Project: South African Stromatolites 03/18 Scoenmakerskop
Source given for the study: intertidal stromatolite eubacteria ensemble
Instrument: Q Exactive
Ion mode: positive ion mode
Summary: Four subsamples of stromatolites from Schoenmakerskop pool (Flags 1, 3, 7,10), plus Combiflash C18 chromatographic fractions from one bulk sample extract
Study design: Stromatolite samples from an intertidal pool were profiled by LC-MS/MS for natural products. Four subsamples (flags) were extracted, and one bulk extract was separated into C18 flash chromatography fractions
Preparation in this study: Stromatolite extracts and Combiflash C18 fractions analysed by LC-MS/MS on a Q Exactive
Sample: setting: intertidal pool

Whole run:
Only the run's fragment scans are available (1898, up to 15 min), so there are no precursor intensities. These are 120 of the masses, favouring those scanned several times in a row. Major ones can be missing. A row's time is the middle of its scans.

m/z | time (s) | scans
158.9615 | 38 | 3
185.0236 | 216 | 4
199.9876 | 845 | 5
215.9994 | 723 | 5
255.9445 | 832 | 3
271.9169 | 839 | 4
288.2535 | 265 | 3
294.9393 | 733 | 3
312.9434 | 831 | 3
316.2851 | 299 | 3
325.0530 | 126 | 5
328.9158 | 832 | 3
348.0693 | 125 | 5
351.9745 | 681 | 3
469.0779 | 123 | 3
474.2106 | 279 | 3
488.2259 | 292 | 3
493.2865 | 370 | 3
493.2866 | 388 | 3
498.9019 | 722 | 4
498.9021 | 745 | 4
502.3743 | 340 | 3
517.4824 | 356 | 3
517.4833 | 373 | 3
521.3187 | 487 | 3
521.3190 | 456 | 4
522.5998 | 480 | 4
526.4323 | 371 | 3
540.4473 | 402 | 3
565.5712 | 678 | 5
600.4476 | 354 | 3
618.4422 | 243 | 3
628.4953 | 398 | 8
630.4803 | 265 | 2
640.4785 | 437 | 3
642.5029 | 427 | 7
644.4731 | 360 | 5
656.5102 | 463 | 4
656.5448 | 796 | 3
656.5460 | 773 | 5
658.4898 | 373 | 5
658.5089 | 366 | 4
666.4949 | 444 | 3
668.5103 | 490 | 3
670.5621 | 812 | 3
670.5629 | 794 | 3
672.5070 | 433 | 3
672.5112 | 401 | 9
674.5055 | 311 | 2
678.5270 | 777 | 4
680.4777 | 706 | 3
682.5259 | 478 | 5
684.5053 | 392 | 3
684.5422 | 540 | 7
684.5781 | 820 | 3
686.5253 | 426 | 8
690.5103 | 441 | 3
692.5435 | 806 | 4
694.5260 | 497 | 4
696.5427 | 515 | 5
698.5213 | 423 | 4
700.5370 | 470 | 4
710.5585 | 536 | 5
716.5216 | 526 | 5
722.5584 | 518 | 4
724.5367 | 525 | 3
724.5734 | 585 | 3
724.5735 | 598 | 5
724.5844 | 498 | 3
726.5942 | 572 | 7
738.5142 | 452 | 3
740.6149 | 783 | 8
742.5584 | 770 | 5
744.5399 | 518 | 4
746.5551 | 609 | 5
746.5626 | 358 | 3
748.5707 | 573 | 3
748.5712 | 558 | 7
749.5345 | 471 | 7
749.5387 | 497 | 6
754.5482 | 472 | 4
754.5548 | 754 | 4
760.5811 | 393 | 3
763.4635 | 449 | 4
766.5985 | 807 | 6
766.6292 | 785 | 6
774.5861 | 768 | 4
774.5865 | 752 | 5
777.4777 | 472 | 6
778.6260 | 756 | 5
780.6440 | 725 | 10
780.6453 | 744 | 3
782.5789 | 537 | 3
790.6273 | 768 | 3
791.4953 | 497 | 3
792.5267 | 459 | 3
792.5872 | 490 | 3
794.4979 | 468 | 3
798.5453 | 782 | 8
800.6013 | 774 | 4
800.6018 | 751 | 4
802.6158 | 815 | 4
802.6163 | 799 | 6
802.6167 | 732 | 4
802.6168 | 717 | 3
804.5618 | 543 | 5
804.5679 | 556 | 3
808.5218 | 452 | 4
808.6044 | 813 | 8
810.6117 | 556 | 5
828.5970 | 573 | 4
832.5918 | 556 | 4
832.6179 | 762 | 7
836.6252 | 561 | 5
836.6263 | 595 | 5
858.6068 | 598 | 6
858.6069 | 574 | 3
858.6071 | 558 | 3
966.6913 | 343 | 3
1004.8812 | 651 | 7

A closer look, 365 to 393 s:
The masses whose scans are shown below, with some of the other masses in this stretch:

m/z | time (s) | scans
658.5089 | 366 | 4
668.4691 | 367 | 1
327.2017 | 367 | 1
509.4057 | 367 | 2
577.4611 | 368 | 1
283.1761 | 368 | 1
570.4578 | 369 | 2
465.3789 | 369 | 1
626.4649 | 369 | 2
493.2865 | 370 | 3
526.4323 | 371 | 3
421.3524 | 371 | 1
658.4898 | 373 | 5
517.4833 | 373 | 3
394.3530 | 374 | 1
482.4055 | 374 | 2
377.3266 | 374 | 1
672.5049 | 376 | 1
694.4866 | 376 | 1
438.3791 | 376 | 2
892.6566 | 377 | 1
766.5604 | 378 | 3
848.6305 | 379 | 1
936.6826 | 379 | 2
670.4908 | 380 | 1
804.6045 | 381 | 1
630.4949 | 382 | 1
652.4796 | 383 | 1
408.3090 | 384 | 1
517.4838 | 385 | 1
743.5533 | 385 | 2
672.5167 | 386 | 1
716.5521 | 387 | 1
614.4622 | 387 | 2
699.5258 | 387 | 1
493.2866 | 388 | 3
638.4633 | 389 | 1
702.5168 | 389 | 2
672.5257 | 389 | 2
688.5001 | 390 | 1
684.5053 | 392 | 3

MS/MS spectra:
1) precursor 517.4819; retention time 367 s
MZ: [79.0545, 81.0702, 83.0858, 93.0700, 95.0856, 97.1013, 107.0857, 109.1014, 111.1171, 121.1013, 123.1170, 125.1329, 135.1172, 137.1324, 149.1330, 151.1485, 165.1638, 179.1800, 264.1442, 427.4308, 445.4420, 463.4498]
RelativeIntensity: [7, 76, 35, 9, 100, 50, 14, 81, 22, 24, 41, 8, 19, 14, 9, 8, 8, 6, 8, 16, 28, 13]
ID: Ion C31H65O5+, likely [M+H]+ of C31H64O5; structure open. (p = 0.97).
Peaks: 79.0545 = C6H7+ | 81.0702 = C6H9+ | 83.0858 = C6H11+ | 93.0700 = C7H9+ | 95.0856 = C7H11+ | 97.1013 = C7H13+ | 107.0857 = C8H11+ | 109.1014 = C8H13+ | 111.1171 = C8H15+ | 121.1013 = C9H13+ | 123.1170 = C9H15+ | 125.1329 = C9H17+ | 135.1172 = C10H15+ | 137.1324 = C10H17+ | 149.1330 = C11H17+ | 151.1485 = C11H19+ | 165.1638 = C12H21+ | 179.1800 = C13H23+ | 427.4308 = C31H55+ | 445.4420 = C31H57O+ | 463.4498 = C31H59O2+

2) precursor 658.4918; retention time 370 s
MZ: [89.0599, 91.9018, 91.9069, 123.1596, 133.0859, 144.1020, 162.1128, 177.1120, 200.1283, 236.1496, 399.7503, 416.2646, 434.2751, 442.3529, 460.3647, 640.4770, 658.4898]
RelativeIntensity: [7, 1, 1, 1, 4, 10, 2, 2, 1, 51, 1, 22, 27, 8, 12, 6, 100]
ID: Low-mass fragments fit 144.1020 C7H14NO2+, 133.0859 C6H13O3+, 89.0599 C4H9O2+. Tentative formulas, best first: C36H68NO9+, score 0.15. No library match.

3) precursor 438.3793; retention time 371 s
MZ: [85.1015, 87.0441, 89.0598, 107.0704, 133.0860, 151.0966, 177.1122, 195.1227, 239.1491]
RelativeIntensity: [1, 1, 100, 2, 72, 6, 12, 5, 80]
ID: Ion C23H52NO6+, likely [M+NH4]+ of C23H48O6; structure open. (p = 0.89).
Peaks: 151.0966 = C6H15O4+ | 195.1227 = C8H19O5+ | 239.1491 = C10H23O6+
Structure candidates for C23H48O6 [M+NH4]+, most likely first: 2-[2-[2-[2-(2-tridecoxyethoxy)ethoxy]ethoxy]ethoxy]ethanol, CCCCCCCCCCCCCOCCOCCOCCOCCOCCO (0.20) | CCCCCCCCCCCC(C)OCCOCCOCCOCCOCCO (in silico) (0.11) | something else (0.69)

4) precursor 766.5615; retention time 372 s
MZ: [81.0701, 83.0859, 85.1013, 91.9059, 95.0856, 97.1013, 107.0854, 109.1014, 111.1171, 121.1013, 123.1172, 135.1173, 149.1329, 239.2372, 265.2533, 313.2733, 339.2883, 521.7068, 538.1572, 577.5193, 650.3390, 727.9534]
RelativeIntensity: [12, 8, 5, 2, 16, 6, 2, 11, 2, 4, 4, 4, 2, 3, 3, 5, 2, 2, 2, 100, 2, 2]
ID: PG 34:1, C40H77O10P, [M+NH4]+; phosphatidylglycerol (or its isomer BMP) by its class-specific fragments. Sum composition; the individual chains are not resolved.
Peaks: 81.0701 = C6H9+ | 83.0859 = C6H11+ | 85.1013 = C6H13+ | 95.0856 = C7H11+ | 97.1013 = C7H13+ | 109.1014 = C8H13+ | 123.1172 = C9H15+ | 135.1173 = C10H15+ | 313.2733 = C19H37O3+ | 577.5193 = C37H69O4+

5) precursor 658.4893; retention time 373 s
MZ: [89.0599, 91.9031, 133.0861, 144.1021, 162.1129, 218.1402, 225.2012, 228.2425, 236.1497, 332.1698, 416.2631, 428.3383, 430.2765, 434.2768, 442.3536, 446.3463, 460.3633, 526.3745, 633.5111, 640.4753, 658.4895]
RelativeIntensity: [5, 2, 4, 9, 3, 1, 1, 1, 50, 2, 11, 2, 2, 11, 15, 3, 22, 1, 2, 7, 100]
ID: Best formula C36H67NO9 as [M+H]+; not identified further.
Peaks: 144.1021 = C7H14NO2+ | 162.1129 = C7H16NO3+ | 236.1497 = C10H22NO5+ | 416.2631 = C21H38NO7+ | 428.3383 = C24H46NO5+ | 434.2768 = C21H40NO8+ | 442.3536 = C25H48NO5+ | 446.3463 = C24H48NO6+ | 460.3633 = C25H50NO6+ | 658.4895 = C36H68NO9+ precursor

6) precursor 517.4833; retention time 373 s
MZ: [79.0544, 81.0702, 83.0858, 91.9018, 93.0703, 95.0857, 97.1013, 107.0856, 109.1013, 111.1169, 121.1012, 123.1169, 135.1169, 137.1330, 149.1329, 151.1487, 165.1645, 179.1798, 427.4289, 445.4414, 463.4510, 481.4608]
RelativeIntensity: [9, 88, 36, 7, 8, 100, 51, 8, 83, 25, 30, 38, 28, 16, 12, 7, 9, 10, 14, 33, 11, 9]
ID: Ion C31H65O5+, likely [M+H]+ of C31H64O5; structure open. (p = 0.97).
Peaks: 79.0544 = C6H7+ | 81.0702 = C6H9+ | 83.0858 = C6H11+ | 93.0703 = C7H9+ | 95.0857 = C7H11+ | 97.1013 = C7H13+ | 107.0856 = C8H11+ | 109.1013 = C8H13+ | 111.1169 = C8H15+ | 121.1012 = C9H13+ | 123.1169 = C9H15+ | 135.1169 = C10H15+ | 137.1330 = C10H17+ | 149.1329 = C11H17+ | 151.1487 = C11H19+ | 165.1645 = C12H21+ | 179.1798 = C13H23+ | 427.4289 = C31H55+ | 445.4414 = C31H57O+ | 463.4510 = C31H59O2+ | 481.4608 = C31H61O3+

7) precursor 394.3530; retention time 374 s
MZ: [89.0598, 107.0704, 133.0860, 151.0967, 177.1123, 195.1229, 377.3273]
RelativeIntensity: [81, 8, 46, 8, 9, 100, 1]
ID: Ion C21H48NO5+, likely [M+NH4]+ of C21H44O5; structure open. (p = 0.98). Likely class: Organooxygen compounds.
Peaks: 107.0704 = C4H11O3+ | 151.0967 = C6H15O4+ | 195.1229 = C8H19O5+
Structure candidates for C21H44O5 [M+NH4]+, most likely first: 2-[2-[2-(2-tridecoxyethoxy)ethoxy]ethoxy]ethanol, CCCCCCCCCCCCCOCCOCCOCCOCCO (0.13) | 2-[2-[2-(2-tridecan-7-yloxyethoxy)ethoxy]ethoxy]ethanol, CCCCCCC(CCCCCC)OCCOCCOCCOCCO (0.06) | CCCCCCCCCCCC(C)OCCOCCOCCOCCO (in silico) (0.04) | something else (0.77)

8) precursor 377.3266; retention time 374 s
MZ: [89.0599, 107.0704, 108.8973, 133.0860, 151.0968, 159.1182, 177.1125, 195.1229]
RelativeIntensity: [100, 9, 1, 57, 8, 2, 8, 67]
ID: Comes out with scan 7, and the two masses fit one molecule, C21H44O5, as [M+NH4]+ there and [M+H]+ here. That would make the ion C21H45O5+.
Peaks: 107.0704 = C4H11O3+ | 151.0968 = C6H15O4+ | 195.1229 = C8H19O5+
Structure candidates for C21H44O5 [M+H]+, most likely first: 2-[2-[2-(2-tridecoxyethoxy)ethoxy]ethoxy]ethanol, CCCCCCCCCCCCCOCCOCCOCCOCCO (0.46) | 2-[2-[2-[2-(11-methyldodecoxy)ethoxy]ethoxy]ethoxy]ethanol, CC(C)CCCCCCCCCCOCCOCCOCCOCCO (0.03) | something else (0.51)

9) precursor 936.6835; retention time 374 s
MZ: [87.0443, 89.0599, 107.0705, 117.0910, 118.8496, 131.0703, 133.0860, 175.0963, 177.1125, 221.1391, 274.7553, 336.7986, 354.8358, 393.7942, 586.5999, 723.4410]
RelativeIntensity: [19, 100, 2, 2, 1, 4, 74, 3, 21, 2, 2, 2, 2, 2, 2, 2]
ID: [M+NH4]+ of C46H94O17; a weak lead is CCCCCCCCCCCCCCOCCOCCOCCOCCOCCOCCOCCOCCOCCOCCOCCOCCOCCOCCOCCOCCO or something close to it. (p = 0.52).
Peaks: 87.0443 = C4H7O2+ | 89.0599 = C4H9O2+ | 131.0703 = C6H11O3+ | 133.0860 = C6H13O3+ | 177.1125 = C8H17O4+
Structure candidates for C46H94O17 [M+NH4]+, most likely first: CCCCCCCCCCCCCCOCCOCCOCCOCCOCCOCCOCCOCCOCCOCCOCCOCCOCCOCCOCCOCCO (0.41) | something else (0.59)

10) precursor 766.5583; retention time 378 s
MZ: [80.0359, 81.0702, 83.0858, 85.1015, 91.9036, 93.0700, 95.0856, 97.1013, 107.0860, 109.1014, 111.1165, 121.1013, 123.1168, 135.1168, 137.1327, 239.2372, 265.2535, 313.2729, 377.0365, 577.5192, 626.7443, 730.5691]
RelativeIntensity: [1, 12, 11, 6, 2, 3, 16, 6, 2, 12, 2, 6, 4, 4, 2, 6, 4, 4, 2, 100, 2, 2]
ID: PG 34:1, C40H77O10P, [M+NH4]+; phosphatidylglycerol (or its isomer BMP) by its class-specific fragments.
Peaks: 81.0702 = C6H9+ | 83.0858 = C6H11+ | 85.1015 = C6H13+ | 95.0856 = C7H11+ | 97.1013 = C7H13+ | 109.1014 = C8H13+ | 121.1013 = C9H13+ | 135.1168 = C10H15+ | 239.2372 = C16H31O+ | 577.5192 = C37H69O4+

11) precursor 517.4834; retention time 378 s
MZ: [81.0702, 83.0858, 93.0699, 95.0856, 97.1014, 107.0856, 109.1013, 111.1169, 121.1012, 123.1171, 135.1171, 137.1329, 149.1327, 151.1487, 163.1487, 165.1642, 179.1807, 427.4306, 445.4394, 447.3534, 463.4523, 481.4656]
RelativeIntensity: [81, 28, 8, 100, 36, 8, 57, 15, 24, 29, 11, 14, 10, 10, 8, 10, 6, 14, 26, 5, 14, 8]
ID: Ion C31H65O5+, likely [M+H]+ of C31H64O5; structure open. (p = 0.97).
Peaks: 81.0702 = C6H9+ | 83.0858 = C6H11+ | 93.0699 = C7H9+ | 95.0856 = C7H11+ | 97.1014 = C7H13+ | 107.0856 = C8H11+ | 109.1013 = C8H13+ | 111.1169 = C8H15+ | 121.1012 = C9H13+ | 123.1171 = C9H15+ | 135.1171 = C10H15+ | 137.1329 = C10H17+ | 149.1327 = C11H17+ | 151.1487 = C11H19+ | 163.1487 = C12H19+ | 165.1642 = C12H21+ | 179.1807 = C13H23+ | 427.4306 = C31H55+ | 445.4394 = C31H57O+ | 463.4523 = C31H59O2+

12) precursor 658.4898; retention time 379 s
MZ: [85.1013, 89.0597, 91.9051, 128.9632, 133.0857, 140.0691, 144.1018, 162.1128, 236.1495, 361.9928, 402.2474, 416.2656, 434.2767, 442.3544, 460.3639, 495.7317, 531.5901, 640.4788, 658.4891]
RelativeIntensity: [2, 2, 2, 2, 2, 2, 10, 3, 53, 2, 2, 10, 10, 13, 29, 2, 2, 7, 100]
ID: Best formula C36H67NO9 as [M+H]+; not identified further.
Peaks: 144.1018 = C7H14NO2+ | 162.1128 = C7H16NO3+ | 236.1495 = C10H22NO5+ | 416.2656 = C21H38NO7+ | 434.2767 = C21H40NO8+ | 442.3544 = C25H48NO5+ | 460.3639 = C25H50NO6+ | 640.4788 = C36H66NO8+ | 658.4891 = C36H68NO9+ precursor

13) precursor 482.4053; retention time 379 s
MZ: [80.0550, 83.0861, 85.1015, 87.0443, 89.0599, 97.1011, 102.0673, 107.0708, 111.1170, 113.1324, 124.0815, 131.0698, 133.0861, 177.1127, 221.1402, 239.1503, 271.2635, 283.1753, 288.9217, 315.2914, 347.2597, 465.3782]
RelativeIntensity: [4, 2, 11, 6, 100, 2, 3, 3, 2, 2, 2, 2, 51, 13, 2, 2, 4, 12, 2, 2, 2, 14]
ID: Ion C25H56NO7+, likely [M+NH4]+ of C25H52O7; structure open. (p = 0.98).
Peaks: 85.1015 = C6H13+ | 87.0443 = C4H7O2+ | 283.1753 = C12H27O7+ | 465.3782 = C25H53O7+

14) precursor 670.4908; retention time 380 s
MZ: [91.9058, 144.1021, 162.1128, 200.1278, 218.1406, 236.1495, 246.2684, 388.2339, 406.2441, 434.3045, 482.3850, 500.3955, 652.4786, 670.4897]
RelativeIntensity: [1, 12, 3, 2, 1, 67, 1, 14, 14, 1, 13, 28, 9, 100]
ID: Tentative composition C37H68NO9+. (p = 0.66).
Peaks: 144.1021 = C7H14NO2+ | 162.1128 = C7H16NO3+ | 236.1495 = C10H22NO5+ | 388.2339 = C19H34NO7+ | 406.2441 = C19H36NO8+ | 482.3850 = C28H52NO5+ | 500.3955 = C28H54NO6+ | 652.4786 = C37H66NO8+ | 670.4897 = C37H68NO9+ precursor

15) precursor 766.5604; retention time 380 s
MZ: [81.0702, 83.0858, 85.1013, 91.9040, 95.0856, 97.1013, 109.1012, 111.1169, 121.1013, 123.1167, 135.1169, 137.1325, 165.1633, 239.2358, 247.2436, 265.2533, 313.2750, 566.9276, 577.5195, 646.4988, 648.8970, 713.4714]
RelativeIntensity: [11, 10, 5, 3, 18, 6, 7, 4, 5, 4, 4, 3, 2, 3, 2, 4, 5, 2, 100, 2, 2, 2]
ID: Lipid: PG 34:1 (C40H77O10P, [M+NH4]+).
Peaks: 81.0702 = C6H9+ | 83.0858 = C6H11+ | 85.1013 = C6H13+ | 95.0856 = C7H11+ | 97.1013 = C7H13+ | 109.1012 = C8H13+ | 121.1013 = C9H13+ | 313.2750 = C19H37O3+ | 577.5195 = C37H69O4+

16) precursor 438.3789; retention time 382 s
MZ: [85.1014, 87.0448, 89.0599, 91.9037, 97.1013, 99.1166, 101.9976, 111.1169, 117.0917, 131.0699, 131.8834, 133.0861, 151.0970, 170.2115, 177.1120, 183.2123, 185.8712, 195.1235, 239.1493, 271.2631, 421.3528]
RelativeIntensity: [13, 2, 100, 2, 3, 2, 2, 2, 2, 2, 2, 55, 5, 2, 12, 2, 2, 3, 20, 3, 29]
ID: Ion C23H52NO6+, likely [M+NH4]+ of C23H48O6; structure open. (p = 0.98).
Peaks: 85.1014 = C6H13+ | 151.0970 = C6H15O4+ | 239.1493 = C10H23O6+ | 421.3528 = C23H49O6+

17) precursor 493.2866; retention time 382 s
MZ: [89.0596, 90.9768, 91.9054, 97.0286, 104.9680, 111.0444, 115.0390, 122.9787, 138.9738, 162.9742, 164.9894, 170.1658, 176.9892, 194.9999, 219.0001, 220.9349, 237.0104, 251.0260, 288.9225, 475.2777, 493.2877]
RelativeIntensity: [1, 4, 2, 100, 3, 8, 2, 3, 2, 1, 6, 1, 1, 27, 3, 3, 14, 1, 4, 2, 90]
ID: Low-mass fragments fit 111.0444 C6H7O2+, 97.0286 C5H5O2+. Tentative formulas, best first: C21H41N4O9+, score 0.19. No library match.

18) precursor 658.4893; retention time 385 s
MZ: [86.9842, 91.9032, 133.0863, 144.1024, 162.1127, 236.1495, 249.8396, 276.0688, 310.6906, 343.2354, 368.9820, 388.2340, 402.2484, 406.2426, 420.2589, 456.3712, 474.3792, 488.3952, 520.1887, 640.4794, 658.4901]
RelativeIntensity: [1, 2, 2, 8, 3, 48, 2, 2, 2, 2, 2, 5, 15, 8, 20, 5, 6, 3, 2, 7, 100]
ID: Formula only (level 4): C36H67NO9, [M+H]+.
Peaks: 144.1024 = C7H14NO2+ | 162.1127 = C7H16NO3+ | 236.1495 = C10H22NO5+ | 388.2340 = C19H34NO7+ | 402.2484 = C20H36NO7+ | 406.2426 = C19H36NO8+ | 420.2589 = C20H38NO8+ | 474.3792 = C26H52NO6+ | 488.3952 = C27H54NO6+ | 640.4794 = C36H66NO8+ | 658.4901 = C36H68NO9+ precursor

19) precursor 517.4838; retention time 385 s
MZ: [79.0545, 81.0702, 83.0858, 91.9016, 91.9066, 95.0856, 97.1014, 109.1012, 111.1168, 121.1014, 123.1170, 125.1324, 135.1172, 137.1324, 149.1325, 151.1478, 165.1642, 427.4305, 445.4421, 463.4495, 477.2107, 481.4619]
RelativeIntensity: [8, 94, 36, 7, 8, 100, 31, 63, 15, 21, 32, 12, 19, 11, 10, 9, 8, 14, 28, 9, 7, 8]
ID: Ion C31H65O5+, likely [M+H]+ of C31H64O5; structure open. (p = 0.96).
Peaks: 79.0545 = C6H7+ | 81.0702 = C6H9+ | 83.0858 = C6H11+ | 95.0856 = C7H11+ | 97.1014 = C7H13+ | 109.1012 = C8H13+ | 111.1168 = C8H15+ | 121.1014 = C9H13+ | 123.1170 = C9H15+ | 125.1324 = C9H17+ | 135.1172 = C10H15+ | 137.1324 = C10H17+ | 149.1325 = C11H17+ | 151.1478 = C11H19+ | 165.1642 = C12H21+ | 427.4305 = C31H55+ | 445.4421 = C31H57O+ | 481.4619 = C31H61O3+

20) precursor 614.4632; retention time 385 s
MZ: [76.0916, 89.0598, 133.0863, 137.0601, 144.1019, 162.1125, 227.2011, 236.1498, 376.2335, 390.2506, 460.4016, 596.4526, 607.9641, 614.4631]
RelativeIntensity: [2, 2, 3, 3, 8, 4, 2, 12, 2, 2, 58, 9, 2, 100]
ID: Tentative composition C34H64NO8+. Another ion of the same compound would help confirm this. (p = 0.69).
Peaks: 137.0601 = C8H9O2+ | 144.1019 = C7H14NO2+ | 162.1125 = C7H16NO3+ | 236.1498 = C10H22NO5+ | 390.2506 = C19H36NO7+ | 460.4016 = C26H54NO5+ | 596.4526 = C34H62NO7+ | 614.4631 = C34H64NO8+ precursor

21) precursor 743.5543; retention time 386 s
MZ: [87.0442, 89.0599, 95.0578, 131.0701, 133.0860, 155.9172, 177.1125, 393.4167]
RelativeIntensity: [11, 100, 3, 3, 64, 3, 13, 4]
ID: [M+H]+ of C38H78O13; a weak lead is CCCCCCCCCCCCCCOCCOCCOCCOCCOCCOCCOCCOCCOCCOCCOCCOCCO or something close to it. (p = 0.54). Likely class: Organooxygen compounds.
Peaks: 87.0442 = C4H7O2+ | 89.0599 = C4H9O2+ | 133.0860 = C6H13O3+ | 177.1125 = C8H17O4+

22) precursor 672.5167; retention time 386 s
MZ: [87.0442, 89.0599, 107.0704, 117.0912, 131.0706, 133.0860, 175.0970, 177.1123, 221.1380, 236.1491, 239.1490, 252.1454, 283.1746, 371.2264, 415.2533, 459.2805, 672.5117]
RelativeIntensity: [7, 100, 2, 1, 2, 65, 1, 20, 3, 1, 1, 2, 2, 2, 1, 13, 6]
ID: Tentative composition C36H70N3O8+. Another ion of the same compound would help confirm this. (p = 0.63).
Peaks: 87.0442 = C4H7O2+ | 672.5117 = C36H70N3O8+ precursor

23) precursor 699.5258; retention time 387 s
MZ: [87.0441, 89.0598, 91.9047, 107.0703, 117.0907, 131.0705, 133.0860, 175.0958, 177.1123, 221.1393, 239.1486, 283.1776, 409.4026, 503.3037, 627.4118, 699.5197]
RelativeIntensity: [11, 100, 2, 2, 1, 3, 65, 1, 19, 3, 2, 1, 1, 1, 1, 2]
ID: [M+H]+ of C36H74O12; a weak lead is CCCCCCCCCCCCCCOCCOCCOCCOCCOCCOCCOCCOCCOCCOCCOCCO or something close to it. (p = 0.60).
Peaks: 87.0441 = C4H7O2+ | 89.0598 = C4H9O2+ | 133.0860 = C6H13O3+ | 177.1123 = C8H17O4+ | 699.5197 = C36H75O12+ precursor

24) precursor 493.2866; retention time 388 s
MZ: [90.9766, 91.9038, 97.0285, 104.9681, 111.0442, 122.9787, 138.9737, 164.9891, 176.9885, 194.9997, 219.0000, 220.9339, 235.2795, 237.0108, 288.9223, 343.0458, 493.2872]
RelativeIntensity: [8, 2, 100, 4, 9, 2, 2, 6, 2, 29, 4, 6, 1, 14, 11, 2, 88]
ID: Low-mass fragments fit 111.0442 C6H7O2+, 97.0285 C5H5O2+. Formula: undetermined. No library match.

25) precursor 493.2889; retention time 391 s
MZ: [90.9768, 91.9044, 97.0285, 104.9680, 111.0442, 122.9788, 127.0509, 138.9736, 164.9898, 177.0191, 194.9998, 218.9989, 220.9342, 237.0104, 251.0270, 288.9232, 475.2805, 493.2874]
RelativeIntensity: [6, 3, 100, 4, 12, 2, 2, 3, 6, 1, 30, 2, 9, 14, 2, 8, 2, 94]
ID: Low-mass fragments fit 111.0442 C6H7O2+, 97.0285 C5H5O2+. Formula: undetermined. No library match.

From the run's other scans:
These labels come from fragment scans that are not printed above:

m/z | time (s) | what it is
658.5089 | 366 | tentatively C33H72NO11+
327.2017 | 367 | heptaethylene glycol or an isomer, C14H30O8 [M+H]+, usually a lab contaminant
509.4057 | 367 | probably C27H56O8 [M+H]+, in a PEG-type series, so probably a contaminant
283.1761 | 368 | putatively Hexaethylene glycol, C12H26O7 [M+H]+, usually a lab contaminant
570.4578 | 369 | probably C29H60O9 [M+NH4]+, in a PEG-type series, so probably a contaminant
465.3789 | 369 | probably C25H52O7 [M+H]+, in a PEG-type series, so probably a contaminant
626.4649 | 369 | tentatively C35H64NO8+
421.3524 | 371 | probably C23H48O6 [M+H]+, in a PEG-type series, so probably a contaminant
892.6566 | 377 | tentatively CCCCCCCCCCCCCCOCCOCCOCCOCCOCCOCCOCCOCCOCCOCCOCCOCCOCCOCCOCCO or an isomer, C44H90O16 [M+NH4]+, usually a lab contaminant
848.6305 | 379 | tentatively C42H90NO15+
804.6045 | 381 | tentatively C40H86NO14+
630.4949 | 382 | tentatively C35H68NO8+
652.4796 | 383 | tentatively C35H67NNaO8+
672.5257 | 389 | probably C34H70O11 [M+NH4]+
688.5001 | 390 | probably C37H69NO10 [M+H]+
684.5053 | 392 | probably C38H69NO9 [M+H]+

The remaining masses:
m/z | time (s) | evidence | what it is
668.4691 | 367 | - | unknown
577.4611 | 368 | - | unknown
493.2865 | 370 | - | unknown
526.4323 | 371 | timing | probably [M+NH4]+ of the molecule that gives 509.4057 (C27H56O8), in a PEG-type series, so probably a contaminant
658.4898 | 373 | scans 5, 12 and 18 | probably C36H67NO9 [M+H]+
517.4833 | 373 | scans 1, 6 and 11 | probably C31H64O5 [M+H]+
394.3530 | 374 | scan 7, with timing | probably [M+NH4]+ of the molecule that gives 377.3266 (C21H44O5), in a PEG-type series, so probably a contaminant
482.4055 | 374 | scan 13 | probably C25H52O7 [M+NH4]+, in a PEG-type series, so probably a contaminant
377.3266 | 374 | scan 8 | probably C21H44O5 [M+H]+, in a PEG-type series, so probably a contaminant
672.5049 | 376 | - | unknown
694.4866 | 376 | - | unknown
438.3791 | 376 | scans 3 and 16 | probably C23H48O6 [M+NH4]+, in a PEG-type series, so probably a contaminant
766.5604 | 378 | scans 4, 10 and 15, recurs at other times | PG 34:1 or its isomer BMP, C40H77O10P [M+NH4]+ (perhaps background, or a peak's tail)
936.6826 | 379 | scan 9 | tentatively CCCCCCCCCCCCCCOCCOCCOCCOCCOCCOCCOCCOCCOCCOCCOCCOCCOCCOCCOCCOCCO or an isomer, C46H94O17 [M+NH4]+, usually a lab contaminant
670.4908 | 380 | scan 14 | tentatively C37H68NO9+
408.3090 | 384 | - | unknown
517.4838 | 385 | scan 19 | probably C31H64O5 [M+H]+
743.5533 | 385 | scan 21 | tentatively CCCCCCCCCCCCCCOCCOCCOCCOCCOCCOCCOCCOCCOCCOCCOCCOCCO or an isomer, C38H78O13 [M+H]+, usually a lab contaminant
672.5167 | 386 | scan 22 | tentatively C36H70N3O8+
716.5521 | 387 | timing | probably [M+NH4]+ of the molecule that gives 699.5258 (C36H74O12), usually a lab contaminant
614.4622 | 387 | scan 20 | tentatively C34H64NO8+
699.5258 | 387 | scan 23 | tentatively CCCCCCCCCCCCCCOCCOCCOCCOCCOCCOCCOCCOCCOCCOCCOCCO or an isomer, C36H74O12 [M+H]+, usually a lab contaminant
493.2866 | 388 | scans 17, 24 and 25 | unknown
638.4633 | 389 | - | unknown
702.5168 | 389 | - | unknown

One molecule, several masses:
- At 367 s, 2 masses probably come from one molecule, C27H56O8, in a PEG-type series, so probably a contaminant: 509.4057 [M+H]+ and 526.4323 [M+NH4]+.
- At 374 s, 2 masses probably come from one molecule, C21H44O5, in a PEG-type series, so probably a contaminant: 377.3266 [M+H]+ and 394.3530 [M+NH4]+.
- At 387 s, 2 masses probably come from one molecule, tentatively CCCCCCCCCCCCCCOCCOCCOCCOCCOCCOCCOCCOCCOCCOCCOCCO or an isomer (C36H74O12), usually a lab contaminant: 699.5258 [M+H]+ and 716.5521 [M+NH4]+.